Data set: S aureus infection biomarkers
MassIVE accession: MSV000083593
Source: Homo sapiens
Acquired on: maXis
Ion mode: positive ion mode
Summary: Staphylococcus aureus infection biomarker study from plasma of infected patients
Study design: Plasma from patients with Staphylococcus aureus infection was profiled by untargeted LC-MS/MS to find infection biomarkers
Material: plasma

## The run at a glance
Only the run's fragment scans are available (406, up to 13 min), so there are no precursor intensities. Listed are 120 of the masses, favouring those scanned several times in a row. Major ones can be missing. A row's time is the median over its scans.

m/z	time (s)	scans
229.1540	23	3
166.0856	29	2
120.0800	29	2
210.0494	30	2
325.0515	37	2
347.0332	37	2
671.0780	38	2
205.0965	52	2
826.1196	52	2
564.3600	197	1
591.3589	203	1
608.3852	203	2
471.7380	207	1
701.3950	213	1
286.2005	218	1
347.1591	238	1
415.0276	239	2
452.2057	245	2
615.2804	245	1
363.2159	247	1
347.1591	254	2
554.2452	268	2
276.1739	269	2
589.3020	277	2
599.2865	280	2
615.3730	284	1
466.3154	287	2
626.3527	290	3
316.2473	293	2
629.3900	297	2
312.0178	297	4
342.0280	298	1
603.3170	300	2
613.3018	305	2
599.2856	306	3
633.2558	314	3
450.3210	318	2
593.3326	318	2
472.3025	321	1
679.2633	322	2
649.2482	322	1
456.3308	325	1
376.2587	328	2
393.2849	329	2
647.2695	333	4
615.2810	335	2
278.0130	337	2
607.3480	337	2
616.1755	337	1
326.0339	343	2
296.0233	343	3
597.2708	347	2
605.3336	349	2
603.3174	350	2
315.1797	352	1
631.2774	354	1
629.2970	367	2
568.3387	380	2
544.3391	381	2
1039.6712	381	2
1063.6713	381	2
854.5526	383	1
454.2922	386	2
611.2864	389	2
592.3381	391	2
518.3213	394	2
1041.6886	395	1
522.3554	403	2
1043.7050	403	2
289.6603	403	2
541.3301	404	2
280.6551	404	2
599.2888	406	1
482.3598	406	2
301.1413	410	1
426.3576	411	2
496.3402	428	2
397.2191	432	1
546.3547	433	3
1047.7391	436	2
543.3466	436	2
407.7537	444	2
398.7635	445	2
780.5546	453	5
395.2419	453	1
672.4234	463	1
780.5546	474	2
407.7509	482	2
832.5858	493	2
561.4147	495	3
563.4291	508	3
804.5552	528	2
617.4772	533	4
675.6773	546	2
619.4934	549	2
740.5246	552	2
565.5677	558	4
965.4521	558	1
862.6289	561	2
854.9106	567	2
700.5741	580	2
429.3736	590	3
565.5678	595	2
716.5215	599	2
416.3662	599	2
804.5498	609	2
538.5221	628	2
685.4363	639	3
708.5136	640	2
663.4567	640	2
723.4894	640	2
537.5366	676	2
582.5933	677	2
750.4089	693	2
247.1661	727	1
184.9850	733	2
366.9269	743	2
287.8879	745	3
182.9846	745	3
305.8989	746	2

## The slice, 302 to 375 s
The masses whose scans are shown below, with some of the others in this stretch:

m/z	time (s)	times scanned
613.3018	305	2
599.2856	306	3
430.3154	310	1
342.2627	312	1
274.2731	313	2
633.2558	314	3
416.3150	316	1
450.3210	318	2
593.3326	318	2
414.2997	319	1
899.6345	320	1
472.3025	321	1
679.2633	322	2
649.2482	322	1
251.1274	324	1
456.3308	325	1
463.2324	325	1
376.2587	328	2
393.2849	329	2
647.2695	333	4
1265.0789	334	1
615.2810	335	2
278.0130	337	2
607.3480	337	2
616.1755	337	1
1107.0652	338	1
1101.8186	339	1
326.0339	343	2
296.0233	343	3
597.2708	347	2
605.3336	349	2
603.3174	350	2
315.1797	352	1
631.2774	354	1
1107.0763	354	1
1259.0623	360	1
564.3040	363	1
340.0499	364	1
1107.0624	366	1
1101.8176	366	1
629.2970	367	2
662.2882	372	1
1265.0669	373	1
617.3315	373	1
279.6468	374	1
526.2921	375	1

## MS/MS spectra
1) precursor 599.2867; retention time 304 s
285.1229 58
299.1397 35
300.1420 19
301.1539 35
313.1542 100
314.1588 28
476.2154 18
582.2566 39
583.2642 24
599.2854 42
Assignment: [M+H]+ of C34H38N4O6; a weak lead is C=CC1=C(C)C(=Cc2[nH]c(Cc3[nH]c(C=C4NC(=O)C(C)=C4C=C)c(C)c3CCC(=O)O)c(CCC(=O)OC)c2C)NC1=O or something close to it. Class: Tetrapyrroles and derivatives.
Fragment ions: 599.2854 precursor; 583.2642 C34H37N3O6+•; 582.2566 C34H36N3O6+ (NH3 lost); 476.2154 C27H30N3O5+; 313.1542 C18H21N2O3+; 301.1539 C17H21N2O3+; 299.1397 C17H19N2O3+; 285.1229 C16H17N2O3+
Chance of each structure for C34H38N4O6 [M+H]+: C=CC1=C(C)C(=Cc2[nH]c(Cc3[nH]c(C=C4NC(=O)C(C)=C4C=C)c(C)c3CCC(=O)O)c(CCC(=O)OC)c2C)NC1=O: 0.10; C=CC1=C(C)C(=O)NC1=Cc1[nH]c(Cc2[nH]c(C=C3NC(=O)C(C)=C3C=C)c(C)c2CCC(=O)OC)c(CCC(=O)O)c1C: 0.04; not listed: 0.86

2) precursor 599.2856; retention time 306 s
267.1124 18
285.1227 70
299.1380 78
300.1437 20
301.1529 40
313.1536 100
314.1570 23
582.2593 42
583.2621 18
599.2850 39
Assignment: [M+H]+ of C34H38N4O6; a weak lead is C=CC1=C(C)C(=Cc2[nH]c(Cc3[nH]c(C=C4NC(=O)C(C)=C4C=C)c(C)c3CCC(=O)O)c(CCC(=O)OC)c2C)NC1=O or something close to it. Class: Tetrapyrroles and derivatives.
Fragment ions: 599.2850 precursor; 582.2593 C34H36N3O6+ (NH3 lost); 313.1536 C18H21N2O3+; 301.1529 C17H21N2O3+; 299.1380 C17H19N2O3+; 285.1227 C16H17N2O3+; 267.1124 C16H15N2O2+
Chance of each structure for C34H38N4O6 [M+H]+: C=CC1=C(C)C(=Cc2[nH]c(Cc3[nH]c(C=C4NC(=O)C(C)=C4C=C)c(C)c3CCC(=O)O)c(CCC(=O)OC)c2C)NC1=O: 0.10; C=CC1=C(C)C(=O)NC1=Cc1[nH]c(Cc2[nH]c(C=C3NC(=O)C(C)=C3C=C)c(C)c2CCC(=O)OC)c(CCC(=O)O)c1C: 0.04; not listed: 0.86

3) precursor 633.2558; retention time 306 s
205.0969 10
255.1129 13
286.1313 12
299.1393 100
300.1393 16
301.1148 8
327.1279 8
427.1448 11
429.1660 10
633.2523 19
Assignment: Tentative composition C33H37N4O9+.
Fragment ions: 633.2523 precursor; 427.1448 C17H23N4O9+; 327.1279 C13H19N4O6+; 299.1393 C17H19N2O3+; 286.1313 C19H16N3+; 255.1129 C15H15N2O2+; 205.0969 C11H13N2O2+

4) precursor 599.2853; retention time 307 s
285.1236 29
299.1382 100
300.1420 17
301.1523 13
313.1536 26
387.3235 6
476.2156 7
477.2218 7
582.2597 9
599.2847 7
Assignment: [M+H]+ of C34H38N4O6; a weak lead is C=CC1=C(C)C(=Cc2[nH]c(Cc3[nH]c(C=C4NC(=O)C(C)=C4C=C)c(C)c3CCC(=O)O)c(CCC(=O)OC)c2C)NC1=O or something close to it. Class: Tetrapyrroles and derivatives.
Fragment ions: 599.2847 precursor; 582.2597 C34H36N3O6+ (NH3 lost); 476.2156 C27H30N3O5+; 313.1536 C18H21N2O3+; 301.1523 C17H21N2O3+; 299.1382 C17H19N2O3+; 285.1236 C16H17N2O3+
Chance of each structure for C34H38N4O6 [M+H]+: C=CC1=C(C)C(=Cc2[nH]c(Cc3[nH]c(C=C4NC(=O)C(C)=C4C=C)c(C)c3CCC(=O)O)c(CCC(=O)OC)c2C)NC1=O: 0.10; C=CC1=C(C)C(=O)NC1=Cc1[nH]c(Cc2[nH]c(C=C3NC(=O)C(C)=C3C=C)c(C)c2CCC(=O)OC)c(CCC(=O)O)c1C: 0.04; not listed: 0.86

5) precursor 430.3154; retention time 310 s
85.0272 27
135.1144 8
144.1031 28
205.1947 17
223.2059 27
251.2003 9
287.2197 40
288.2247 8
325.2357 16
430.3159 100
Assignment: Probably CAR 16:1;O2, C23H43NO6, as [M+H]+.
Fragment ions: 430.3159 precursor; 325.2357 C19H33O4+; 287.2197 C16H31O4+; 251.2003 C16H27O2+; 223.2059 C15H27O+; 205.1947 C15H25+; 85.0272 C4H5O2+

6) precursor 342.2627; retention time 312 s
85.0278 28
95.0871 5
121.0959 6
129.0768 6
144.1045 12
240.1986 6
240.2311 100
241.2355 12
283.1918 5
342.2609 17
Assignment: Tentative composition C19H36NO4+. A better scan would help confirm this.
Fragment ions: 342.2609 precursor; 240.2311 C15H30NO+; 85.0278 C4H5O2+

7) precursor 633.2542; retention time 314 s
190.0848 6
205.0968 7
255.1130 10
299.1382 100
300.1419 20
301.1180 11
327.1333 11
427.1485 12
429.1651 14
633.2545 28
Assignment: Tentative composition C33H37N4O9+.
Fragment ions: 633.2545 precursor; 429.1651 C22H25N2O7+; 427.1485 C22H23N2O7+; 327.1333 C18H19N2O4+; 301.1180 C16H17N2O4+; 299.1382 C17H19N2O3+; 255.1130 C15H15N2O2+; 205.0968 C11H13N2O2+; 190.0848 C11H12NO2+

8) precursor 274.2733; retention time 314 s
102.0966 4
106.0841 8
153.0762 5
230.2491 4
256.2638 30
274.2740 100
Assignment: C16H36NO2+; most likely C16H35NO2 as [M+H]+. No structure assigned.
Fragment ions: 274.2740 precursor; 256.2638 C16H34NO+ (H2O lost)

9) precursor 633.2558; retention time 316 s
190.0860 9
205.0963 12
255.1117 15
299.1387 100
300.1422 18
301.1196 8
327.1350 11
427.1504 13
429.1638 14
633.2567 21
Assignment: Tentative composition C33H37N4O9+.
Fragment ions: 633.2567 precursor; 429.1638 C22H25N2O7+; 299.1387 C17H19N2O3+; 255.1117 C15H15N2O2+; 205.0963 C11H13N2O2+; 190.0860 C11H12NO2+

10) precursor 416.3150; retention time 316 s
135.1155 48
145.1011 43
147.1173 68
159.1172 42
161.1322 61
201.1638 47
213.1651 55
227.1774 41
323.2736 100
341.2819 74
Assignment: [M+H-H2O]+ of C26H43NO4; probably Glycolithocholic acid, CC(CCC(=O)NCC(=O)O)C1CCC2C3CCC4CC(O)CCC4(C)C3CCC12C or a near isomer. Class: Steroids and steroid derivatives.
Fragment ions: 341.2819 C24H37O+ (C2H5NO2 lost); 323.2736 C24H35+ (C2H7NO3 lost); 227.1774 C17H23+; 201.1638 C15H21+; 161.1322 C12H17+; 159.1172 C12H15+; 147.1173 C11H15+; 145.1011 C11H13+; 135.1155 C10H15+
Chance of each structure: Glycolithocholic acid, CC(CCC(=O)NCC(=O)O)C1CCC2C3CCC4CC(O)CCC4(C)C3CCC12C as [M+H-H2O]+: 0.31; CC(CCC(=O)NCC(=O)O)C1CCC2C3CCC4CC=CCC4(C)C3CCC12C as [M+H]+ (in silico): 0.03; not listed: 0.66

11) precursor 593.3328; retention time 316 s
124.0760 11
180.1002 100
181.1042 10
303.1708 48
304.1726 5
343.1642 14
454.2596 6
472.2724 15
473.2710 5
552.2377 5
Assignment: Tentatively Urobilinogen, CCC1=C(C)C(Cc2[nH]c(Cc3[nH]c(CC4NC(=O)C(C)=C4CC)c(C)c3CCC(=O)O)c(CCC(=O)O)c2C)NC1=O (C33H44N4O6, [M+H]+). Class: Tetrapyrroles and derivatives.
Fragment ions: 473.2710 C32H33N4+; 472.2724 C30H36N2O3+•; 343.1642 C19H23N2O4+; 303.1708 C17H23N2O3+; 124.0760 C7H10NO+
Chance of each structure for C33H44N4O6 [M+H]+: Urobilinogen, CCC1=C(C)C(Cc2[nH]c(Cc3[nH]c(CC4NC(=O)C(C)=C4CC)c(C)c3CCC(=O)O)c(CCC(=O)O)c2C)NC1=O: 0.60; CCC1=C(C)C(Cc2[nH]c(Cc3[nH]c(CC4NC(=O)C(CC)=C4C)c(C)c3CCC(=O)O)c(CCC(=O)O)c2C)NC1=O: 0.06; not listed: 0.34

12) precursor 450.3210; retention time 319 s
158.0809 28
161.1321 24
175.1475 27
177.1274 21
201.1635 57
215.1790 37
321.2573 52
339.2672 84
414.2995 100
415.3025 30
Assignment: Composition C26H44NO5+; not identified further. Class: Steroids and steroid derivatives. May be an in-source fragment.
Fragment ions: 414.2995 C26H40NO3+ (2 H2O lost); 339.2672 C24H35O+; 321.2573 C24H33+; 215.1790 C16H23+; 201.1635 C15H21+; 177.1274 C12H17O+; 175.1475 C13H19+; 161.1321 C12H17+; 158.0809 C7H12NO3+

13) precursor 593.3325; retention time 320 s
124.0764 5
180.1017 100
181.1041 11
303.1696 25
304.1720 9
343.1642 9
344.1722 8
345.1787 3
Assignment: Tentatively Urobilinogen, CCC1=C(C)C(Cc2[nH]c(Cc3[nH]c(CC4NC(=O)C(C)=C4CC)c(C)c3CCC(=O)O)c(CCC(=O)O)c2C)NC1=O (C33H44N4O6, [M+H]+).
Fragment ions: 343.1642 C19H23N2O4+; 303.1696 C17H23N2O3+; 180.1017 C10H14NO2+; 124.0764 C7H10NO+
Chance of each structure for C33H44N4O6 [M+H]+: Urobilinogen, CCC1=C(C)C(Cc2[nH]c(Cc3[nH]c(CC4NC(=O)C(C)=C4CC)c(C)c3CCC(=O)O)c(CCC(=O)O)c2C)NC1=O: 0.64; CCC1=C(C)C(Cc2[nH]c(Cc3[nH]c(CC4NC(=O)C(CC)=C4C)c(C)c3CCC(=O)O)c(CCC(=O)O)c2C)NC1=O: 0.06; not listed: 0.30

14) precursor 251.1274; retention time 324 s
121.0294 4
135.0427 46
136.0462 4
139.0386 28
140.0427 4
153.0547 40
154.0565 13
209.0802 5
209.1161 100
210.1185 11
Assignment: C14H19O4+; most likely C14H18O4 as [M+H]+. No structure assigned.
Fragment ions: 209.1161 C12H17O3+ (C2H2O lost); 209.0802 C11H13O4+ (C3H6 lost); 153.0547 C8H9O3+ (C6H10O lost); 139.0386 C7H7O3+; 135.0427 C8H7O2+

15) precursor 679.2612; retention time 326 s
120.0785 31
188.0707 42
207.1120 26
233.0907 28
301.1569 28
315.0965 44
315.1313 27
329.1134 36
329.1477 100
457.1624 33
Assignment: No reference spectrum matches. No confident formula.

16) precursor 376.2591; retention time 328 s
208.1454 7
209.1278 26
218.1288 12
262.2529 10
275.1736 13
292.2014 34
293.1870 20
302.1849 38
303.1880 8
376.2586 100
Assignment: Tentatively CC(C)(C)C(=O)Nc1cc(NC(=O)C(C)(C)C)cc(NC(=O)C(C)(C)C)c1 (C21H33N3O3, [M+H]+). Class: Benzene and substituted derivatives.
Fragment ions: 376.2586 precursor; 302.1849 C17H24N3O2+ (C4H10O lost); 292.2014 C16H26N3O2+ (C5H8O lost); 275.1736 C16H23N2O2+; 262.2529 C18H32N+; 218.1288 C12H16N3O+; 209.1278 C11H17N2O2+; 208.1454 C13H20O2+•
Chance of each structure for C21H33N3O3 [M+H]+: CC(C)(C)C(=O)Nc1cc(NC(=O)C(C)(C)C)cc(NC(=O)C(C)(C)C)c1: 0.70; not listed: 0.30

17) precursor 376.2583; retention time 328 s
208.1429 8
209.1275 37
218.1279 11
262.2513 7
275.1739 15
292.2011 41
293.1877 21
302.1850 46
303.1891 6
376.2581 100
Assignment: [M+H]+ of C21H33N3O3, probably CC(C)(C)C(=O)Nc1cc(NC(=O)C(C)(C)C)cc(NC(=O)C(C)(C)C)c1. Class: Benzene and substituted derivatives.
Fragment ions: 376.2581 precursor; 302.1850 C17H24N3O2+ (C4H10O lost); 292.2011 C16H26N3O2+ (*Nc1cc(NC(=O)C(C)(C)C)cc(NC(=O)C(C)(C)C)c1); 275.1739 C16H23N2O2+ (*c1cc(NC(=O)C(C)(C)C)cc(NC(=O)C(C)(C)C)c1); 262.2513 C18H32N+; 218.1279 C12H16N3O+; 209.1275 C11H17N2O2+; 208.1429 C11H18N3O+
Chance of each structure for C21H33N3O3 [M+H]+: CC(C)(C)C(=O)Nc1cc(NC(=O)C(C)(C)C)cc(NC(=O)C(C)(C)C)c1: 0.70; not listed: 0.30

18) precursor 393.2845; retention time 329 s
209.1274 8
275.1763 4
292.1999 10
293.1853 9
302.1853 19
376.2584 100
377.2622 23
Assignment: Elutes with scan 17, and together they fit one molecule, C21H33N3O3, as [M+H]+ there and [M+NH4]+ here. Tentatively CC(C)(C)C(=O)Nc1cc(NC(=O)C(C)(C)C)cc(NC(=O)C(C)(C)C)c1 (C21H33N3O3, [M+NH4]+). Class: Benzene and substituted derivatives.
Fragment ions: 376.2584 C21H34N3O3+ (NH3 lost); 302.1853 C19H26O3+•; 293.1853 C16H25N2O3+; 292.1999 C16H26N3O2+; 209.1274 C11H17N2O2+
Chance of each structure for C21H33N3O3 [M+NH4]+: CC(C)(C)C(=O)Nc1cc(NC(=O)C(C)(C)C)cc(NC(=O)C(C)(C)C)c1: 0.67; N-[3,5-bis(2-methylbutanoylamino)phenyl]-2-methylbutanamide, CCC(C)C(=O)Nc1cc(NC(=O)C(C)CC)cc(NC(=O)C(C)CC)c1: 0.05; not listed: 0.28

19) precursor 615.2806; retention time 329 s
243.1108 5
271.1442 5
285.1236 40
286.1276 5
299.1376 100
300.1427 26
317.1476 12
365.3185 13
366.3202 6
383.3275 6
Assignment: Tentative composition C34H39N4O7+.
Fragment ions: 317.1476 C17H21N2O4+; 299.1376 C17H19N2O3+; 285.1236 C16H17N2O3+; 271.1442 C16H19N2O2+; 243.1108 C14H15N2O2+

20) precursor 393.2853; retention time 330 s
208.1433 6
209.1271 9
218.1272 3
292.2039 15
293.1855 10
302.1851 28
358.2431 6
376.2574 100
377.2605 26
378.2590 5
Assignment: Comes out with scan 17, and the two masses fit one molecule, C21H33N3O3, as [M+H]+ there and [M+NH4]+ here. Tentatively CC(C)(C)C(=O)Nc1cc(NC(=O)C(C)(C)C)cc(NC(=O)C(C)(C)C)c1 (C21H33N3O3, [M+NH4]+). Class: Benzene and substituted derivatives.
Fragment ions: 376.2574 C21H34N3O3+ (NH3 lost); 302.1851 C19H26O3+•; 293.1855 C16H25N2O3+; 292.2039 C18H28O3+•; 209.1271 C11H17N2O2+; 208.1433 C11H18N3O+
Chance of each structure for C21H33N3O3 [M+NH4]+: CC(C)(C)C(=O)Nc1cc(NC(=O)C(C)(C)C)cc(NC(=O)C(C)(C)C)c1: 0.66; N-[3,5-bis(2-methylbutanoylamino)phenyl]-2-methylbutanamide, CCC(C)C(=O)Nc1cc(NC(=O)C(C)CC)cc(NC(=O)C(C)CC)c1: 0.05; not listed: 0.29

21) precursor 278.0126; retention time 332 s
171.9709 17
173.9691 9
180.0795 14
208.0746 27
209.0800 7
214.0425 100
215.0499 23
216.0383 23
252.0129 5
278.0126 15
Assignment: Tentatively 1-(2,6-Dichlorophenyl)-2-indolinone, Oc1cc2ccccc2n1-c1c(Cl)cccc1Cl (C14H9Cl2NO, [M+H]+). Class: Indoles and derivatives.
Fragment ions: 278.0126 precursor; 215.0499 C13H10ClN+•; 214.0425 C13H9ClN+ (CHClO lost); 208.0746 C14H10NO+ (Cl2 lost); 180.0795 C13H10N+ (CCl2O lost); 171.9709 C7H4Cl2N+
Chance of each structure: 1-(2,6-Dichlorophenyl)-2-indolinone, Oc1cc2ccccc2n1-c1c(Cl)cccc1Cl as [M+H]+: 0.55; Diclofenac, O=C(O)Cc1ccccc1Nc1c(Cl)cccc1Cl as [M+H-H2O]+: 0.08; not listed: 0.37

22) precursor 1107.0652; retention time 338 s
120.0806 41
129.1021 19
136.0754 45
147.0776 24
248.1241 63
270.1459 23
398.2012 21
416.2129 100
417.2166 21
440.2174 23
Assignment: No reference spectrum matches. No confident formula. Small ions: 120.0806 C8H10N+.

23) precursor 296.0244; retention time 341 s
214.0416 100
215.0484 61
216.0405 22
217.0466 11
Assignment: [M+H]+ of C14H11Cl2NO2, probably Diclofenac, O=C(O)Cc1ccccc1Nc1c(Cl)cccc1Cl. Class: Benzene and substituted derivatives.
Fragment ions: 215.0484 C13H10ClN+•; 214.0416 C13H9ClN+ (CH3ClO2 lost)
Chance of each structure for C14H11Cl2NO2 [M+H]+: Diclofenac, O=C(O)Cc1ccccc1Nc1c(Cl)cccc1Cl: 0.89; 2-[3-amino-2-(2,6-dichlorophenyl)phenyl]acetic acid, Nc1cccc(CC(=O)O)c1-c1c(Cl)cccc1Cl: 0.05; not listed: 0.06

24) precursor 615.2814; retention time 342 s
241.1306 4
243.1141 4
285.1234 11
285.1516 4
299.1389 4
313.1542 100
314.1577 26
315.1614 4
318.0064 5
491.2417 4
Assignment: Tentative composition C34H39N4O7+.
Fragment ions: 313.1542 C18H21N2O3+; 299.1389 C17H19N2O3+; 285.1234 C16H17N2O3+

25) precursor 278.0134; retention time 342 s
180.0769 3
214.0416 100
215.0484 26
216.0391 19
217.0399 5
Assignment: Composition C14H10Cl2NO+; not identified further.
Fragment ions: 215.0484 C13H10ClN+•; 214.0416 C13H9ClN+ (CHClO lost)

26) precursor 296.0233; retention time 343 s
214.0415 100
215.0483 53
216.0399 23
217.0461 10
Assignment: [M+H]+ of C14H11Cl2NO2, probably Diclofenac, O=C(O)Cc1ccccc1Nc1c(Cl)cccc1Cl. Class: Benzene and substituted derivatives.
Fragment ions: 215.0483 C13H10ClN+•; 214.0415 C13H9ClN+ (CH3ClO2 lost)
Chance of each structure for C14H11Cl2NO2 [M+H]+: Diclofenac, O=C(O)Cc1ccccc1Nc1c(Cl)cccc1Cl: 0.89; 2-[3-amino-2-(2,6-dichlorophenyl)phenyl]acetic acid, Nc1cccc(CC(=O)O)c1-c1c(Cl)cccc1Cl: 0.05; not listed: 0.06

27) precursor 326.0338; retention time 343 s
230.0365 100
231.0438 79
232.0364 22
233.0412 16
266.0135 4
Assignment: C15H14Cl2NO3+; most likely C15H13Cl2NO3 as [M+H]+. No structure assigned.
Fragment ions: 231.0438 C13H10ClNO+•; 230.0365 C13H9ClNO+ (C2H5ClO2 lost)
Chance of each structure for C15H13Cl2NO3 [M+H]+: COC(=O)Cc1ccccc1Nc1c(Cl)cc(O)cc1Cl (in silico): 0.07; methyl 2-[2-(2,6-dichloroanilino)-5-hydroxyphenyl]acetate, COC(=O)Cc1cc(O)ccc1Nc1c(Cl)cccc1Cl (in silico): 0.03; COC(=O)Cc1ccccc1Nc1c(Cl)ccc(O)c1Cl (in silico): 0.03; not listed: 0.87

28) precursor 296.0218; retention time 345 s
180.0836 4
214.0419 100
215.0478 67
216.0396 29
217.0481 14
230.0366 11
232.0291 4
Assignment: [M+H]+ of C14H11Cl2NO2, probably Diclofenac, O=C(O)Cc1ccccc1Nc1c(Cl)cccc1Cl. Class: Benzene and substituted derivatives.
Fragment ions: 230.0366 C13H9ClNO+ (CH3ClO lost); 215.0478 C13H10ClN+•; 214.0419 C13H9ClN+ (CH3ClO2 lost)
Chance of each structure for C14H11Cl2NO2 [M+H]+: Diclofenac, O=C(O)Cc1ccccc1Nc1c(Cl)cccc1Cl: 0.89; 2-[3-amino-2-(2,6-dichlorophenyl)phenyl]acetic acid, Nc1cccc(CC(=O)O)c1-c1c(Cl)cccc1Cl: 0.05; not listed: 0.06

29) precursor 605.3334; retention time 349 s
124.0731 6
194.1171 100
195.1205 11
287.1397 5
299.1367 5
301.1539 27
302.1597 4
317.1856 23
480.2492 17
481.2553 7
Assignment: C34H45N4O6+; most likely C34H44N4O6 as [M+H]+. No structure assigned.
Fragment ions: 317.1856 C18H25N2O3+; 301.1539 C17H21N2O3+; 299.1367 C17H19N2O3+; 287.1397 C16H19N2O3+; 194.1171 C11H16NO2+

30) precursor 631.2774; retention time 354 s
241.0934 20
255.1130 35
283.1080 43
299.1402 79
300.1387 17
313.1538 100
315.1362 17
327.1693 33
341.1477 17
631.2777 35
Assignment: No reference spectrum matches. No confident formula.

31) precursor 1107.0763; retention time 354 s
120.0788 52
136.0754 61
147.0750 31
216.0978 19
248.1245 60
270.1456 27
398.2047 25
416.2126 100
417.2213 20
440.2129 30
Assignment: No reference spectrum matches. No confident formula. Small ions: 147.0750 C5H11N2O3+.

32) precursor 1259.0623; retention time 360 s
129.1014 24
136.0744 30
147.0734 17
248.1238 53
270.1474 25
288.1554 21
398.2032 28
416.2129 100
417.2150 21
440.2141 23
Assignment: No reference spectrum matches. No confident formula.

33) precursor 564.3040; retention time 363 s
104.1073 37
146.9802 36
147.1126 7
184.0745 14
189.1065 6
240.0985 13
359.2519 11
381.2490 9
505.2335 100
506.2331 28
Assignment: Probably LPC 20:5, C28H48NO7P, as [M+Na]+.
Fragment ions: 505.2335 C25H39NaO7P+ (C3H9N lost); 146.9802 C2H5NaO4P+; 104.1073 C5H14NO+

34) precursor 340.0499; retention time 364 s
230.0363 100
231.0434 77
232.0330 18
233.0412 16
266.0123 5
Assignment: C16H16Cl2NO3+; most likely C16H15Cl2NO3 as [M+H]+. No structure assigned.
Fragment ions: 266.0123 C13H10Cl2NO+ (C3H6O2 lost); 231.0434 C13H10ClNO+•; 230.0363 C13H9ClNO+
Chance of each structure for C16H15Cl2NO3 [M+H]+: CCOC(=O)Cc1ccc(O)cc1Nc1c(Cl)cccc1Cl (in silico): 0.08; CCOC(=O)Cc1c(O)cccc1Nc1c(Cl)cccc1Cl (in silico): 0.07; not listed: 0.85

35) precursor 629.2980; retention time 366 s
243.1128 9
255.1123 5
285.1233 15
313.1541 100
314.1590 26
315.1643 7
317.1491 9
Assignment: Tentative composition C35H41N4O7+. Class: Tetrapyrroles and derivatives.
Fragment ions: 317.1491 C17H21N2O4+; 313.1541 C18H21N2O3+; 285.1233 C16H17N2O3+; 255.1123 C15H15N2O2+; 243.1128 C14H15N2O2+

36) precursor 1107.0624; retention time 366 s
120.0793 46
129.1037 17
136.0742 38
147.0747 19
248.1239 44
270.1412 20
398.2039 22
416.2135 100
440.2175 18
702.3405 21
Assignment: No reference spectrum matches. No confident formula.

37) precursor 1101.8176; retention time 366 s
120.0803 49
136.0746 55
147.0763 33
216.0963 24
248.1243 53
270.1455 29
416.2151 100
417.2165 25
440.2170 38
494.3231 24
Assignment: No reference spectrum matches. No confident formula. Small ions: 120.0803 C8H10N+.

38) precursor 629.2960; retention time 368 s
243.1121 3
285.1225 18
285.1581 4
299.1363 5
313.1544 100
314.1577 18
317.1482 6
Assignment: Tentative composition C35H41N4O7+. Class: Tetrapyrroles and derivatives.
Fragment ions: 317.1482 C17H21N2O4+; 313.1544 C18H21N2O3+; 299.1363 C17H19N2O3+; 285.1581 C17H21N2O2+; 285.1225 C16H17N2O3+

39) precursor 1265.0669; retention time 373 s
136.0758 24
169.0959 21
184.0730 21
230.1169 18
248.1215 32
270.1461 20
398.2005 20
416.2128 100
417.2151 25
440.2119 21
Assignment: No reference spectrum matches. No confident formula. Small ions: 136.0758 C8H10NO+.

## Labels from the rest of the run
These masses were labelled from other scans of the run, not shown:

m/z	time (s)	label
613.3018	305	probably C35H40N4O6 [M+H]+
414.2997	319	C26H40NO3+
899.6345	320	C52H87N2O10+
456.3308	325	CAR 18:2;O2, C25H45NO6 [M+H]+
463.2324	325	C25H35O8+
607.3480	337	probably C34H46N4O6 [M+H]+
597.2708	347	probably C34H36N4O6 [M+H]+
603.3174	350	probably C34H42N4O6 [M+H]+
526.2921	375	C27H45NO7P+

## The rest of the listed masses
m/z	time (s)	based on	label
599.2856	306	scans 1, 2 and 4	tentatively C=CC1=C(C)C(=Cc2[nH]c(Cc3[nH]c(C=C4NC(=O)C(C)=C4C=C)c(C)c3CCC(=O)O)c(CCC(=O)OC)c2C)NC1=O or an isomer, C34H38N4O6 [M+H]+
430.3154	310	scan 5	likely CAR 16:1;O2, C23H43NO6 [M+H]+
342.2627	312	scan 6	tentatively C19H36NO4+
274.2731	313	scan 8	probably C16H35NO2 [M+H]+
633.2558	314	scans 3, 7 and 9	tentatively C33H37N4O9+
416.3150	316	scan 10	likely Glycolithocholic acid or an isomer, C26H43NO4 [M+H-H2O]+
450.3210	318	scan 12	C26H44NO5+
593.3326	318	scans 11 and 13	tentatively Urobilinogen, C33H44N4O6 [M+H]+
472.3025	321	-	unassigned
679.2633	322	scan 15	unassigned
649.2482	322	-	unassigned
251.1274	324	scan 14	probably C14H18O4 [M+H]+
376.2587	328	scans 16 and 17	likely CC(C)(C)C(=O)Nc1cc(NC(=O)C(C)(C)C)cc(NC(=O)C(C)(C)C)c1, C21H33N3O3 [M+H]+, usually a lab contaminant
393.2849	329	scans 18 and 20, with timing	probably [M+NH4]+ of the molecule that gives 376.2587 (C21H33N3O3), usually a lab contaminant
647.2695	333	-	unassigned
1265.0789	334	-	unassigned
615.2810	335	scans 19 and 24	tentatively C34H39N4O7+
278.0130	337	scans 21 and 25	tentatively 1-(2,6-Dichlorophenyl)-2-indolinone, C14H9Cl2NO [M+H]+
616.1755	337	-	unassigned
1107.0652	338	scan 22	unassigned
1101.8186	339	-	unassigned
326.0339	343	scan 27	probably C15H13Cl2NO3 [M+H]+
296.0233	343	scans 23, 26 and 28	likely Diclofenac, C14H11Cl2NO2 [M+H]+
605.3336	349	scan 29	probably C34H44N4O6 [M+H]+
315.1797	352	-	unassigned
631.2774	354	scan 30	unassigned
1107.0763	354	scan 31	unassigned
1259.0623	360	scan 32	unassigned
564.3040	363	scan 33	likely LPC 20:5, C28H48NO7P [M+Na]+
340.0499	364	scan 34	probably C16H15Cl2NO3 [M+H]+
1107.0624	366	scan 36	unassigned
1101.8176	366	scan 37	unassigned
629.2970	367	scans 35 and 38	tentatively C35H41N4O7+
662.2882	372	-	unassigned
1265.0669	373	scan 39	unassigned
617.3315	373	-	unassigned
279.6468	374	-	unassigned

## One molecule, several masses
- At 328 s, 2 masses probably come from one molecule, likely CC(C)(C)C(=O)Nc1cc(NC(=O)C(C)(C)C)cc(NC(=O)C(C)(C)C)c1 (C21H33N3O3), usually a lab contaminant: 376.2587 [M+H]+ and 393.2849 [M+NH4]+.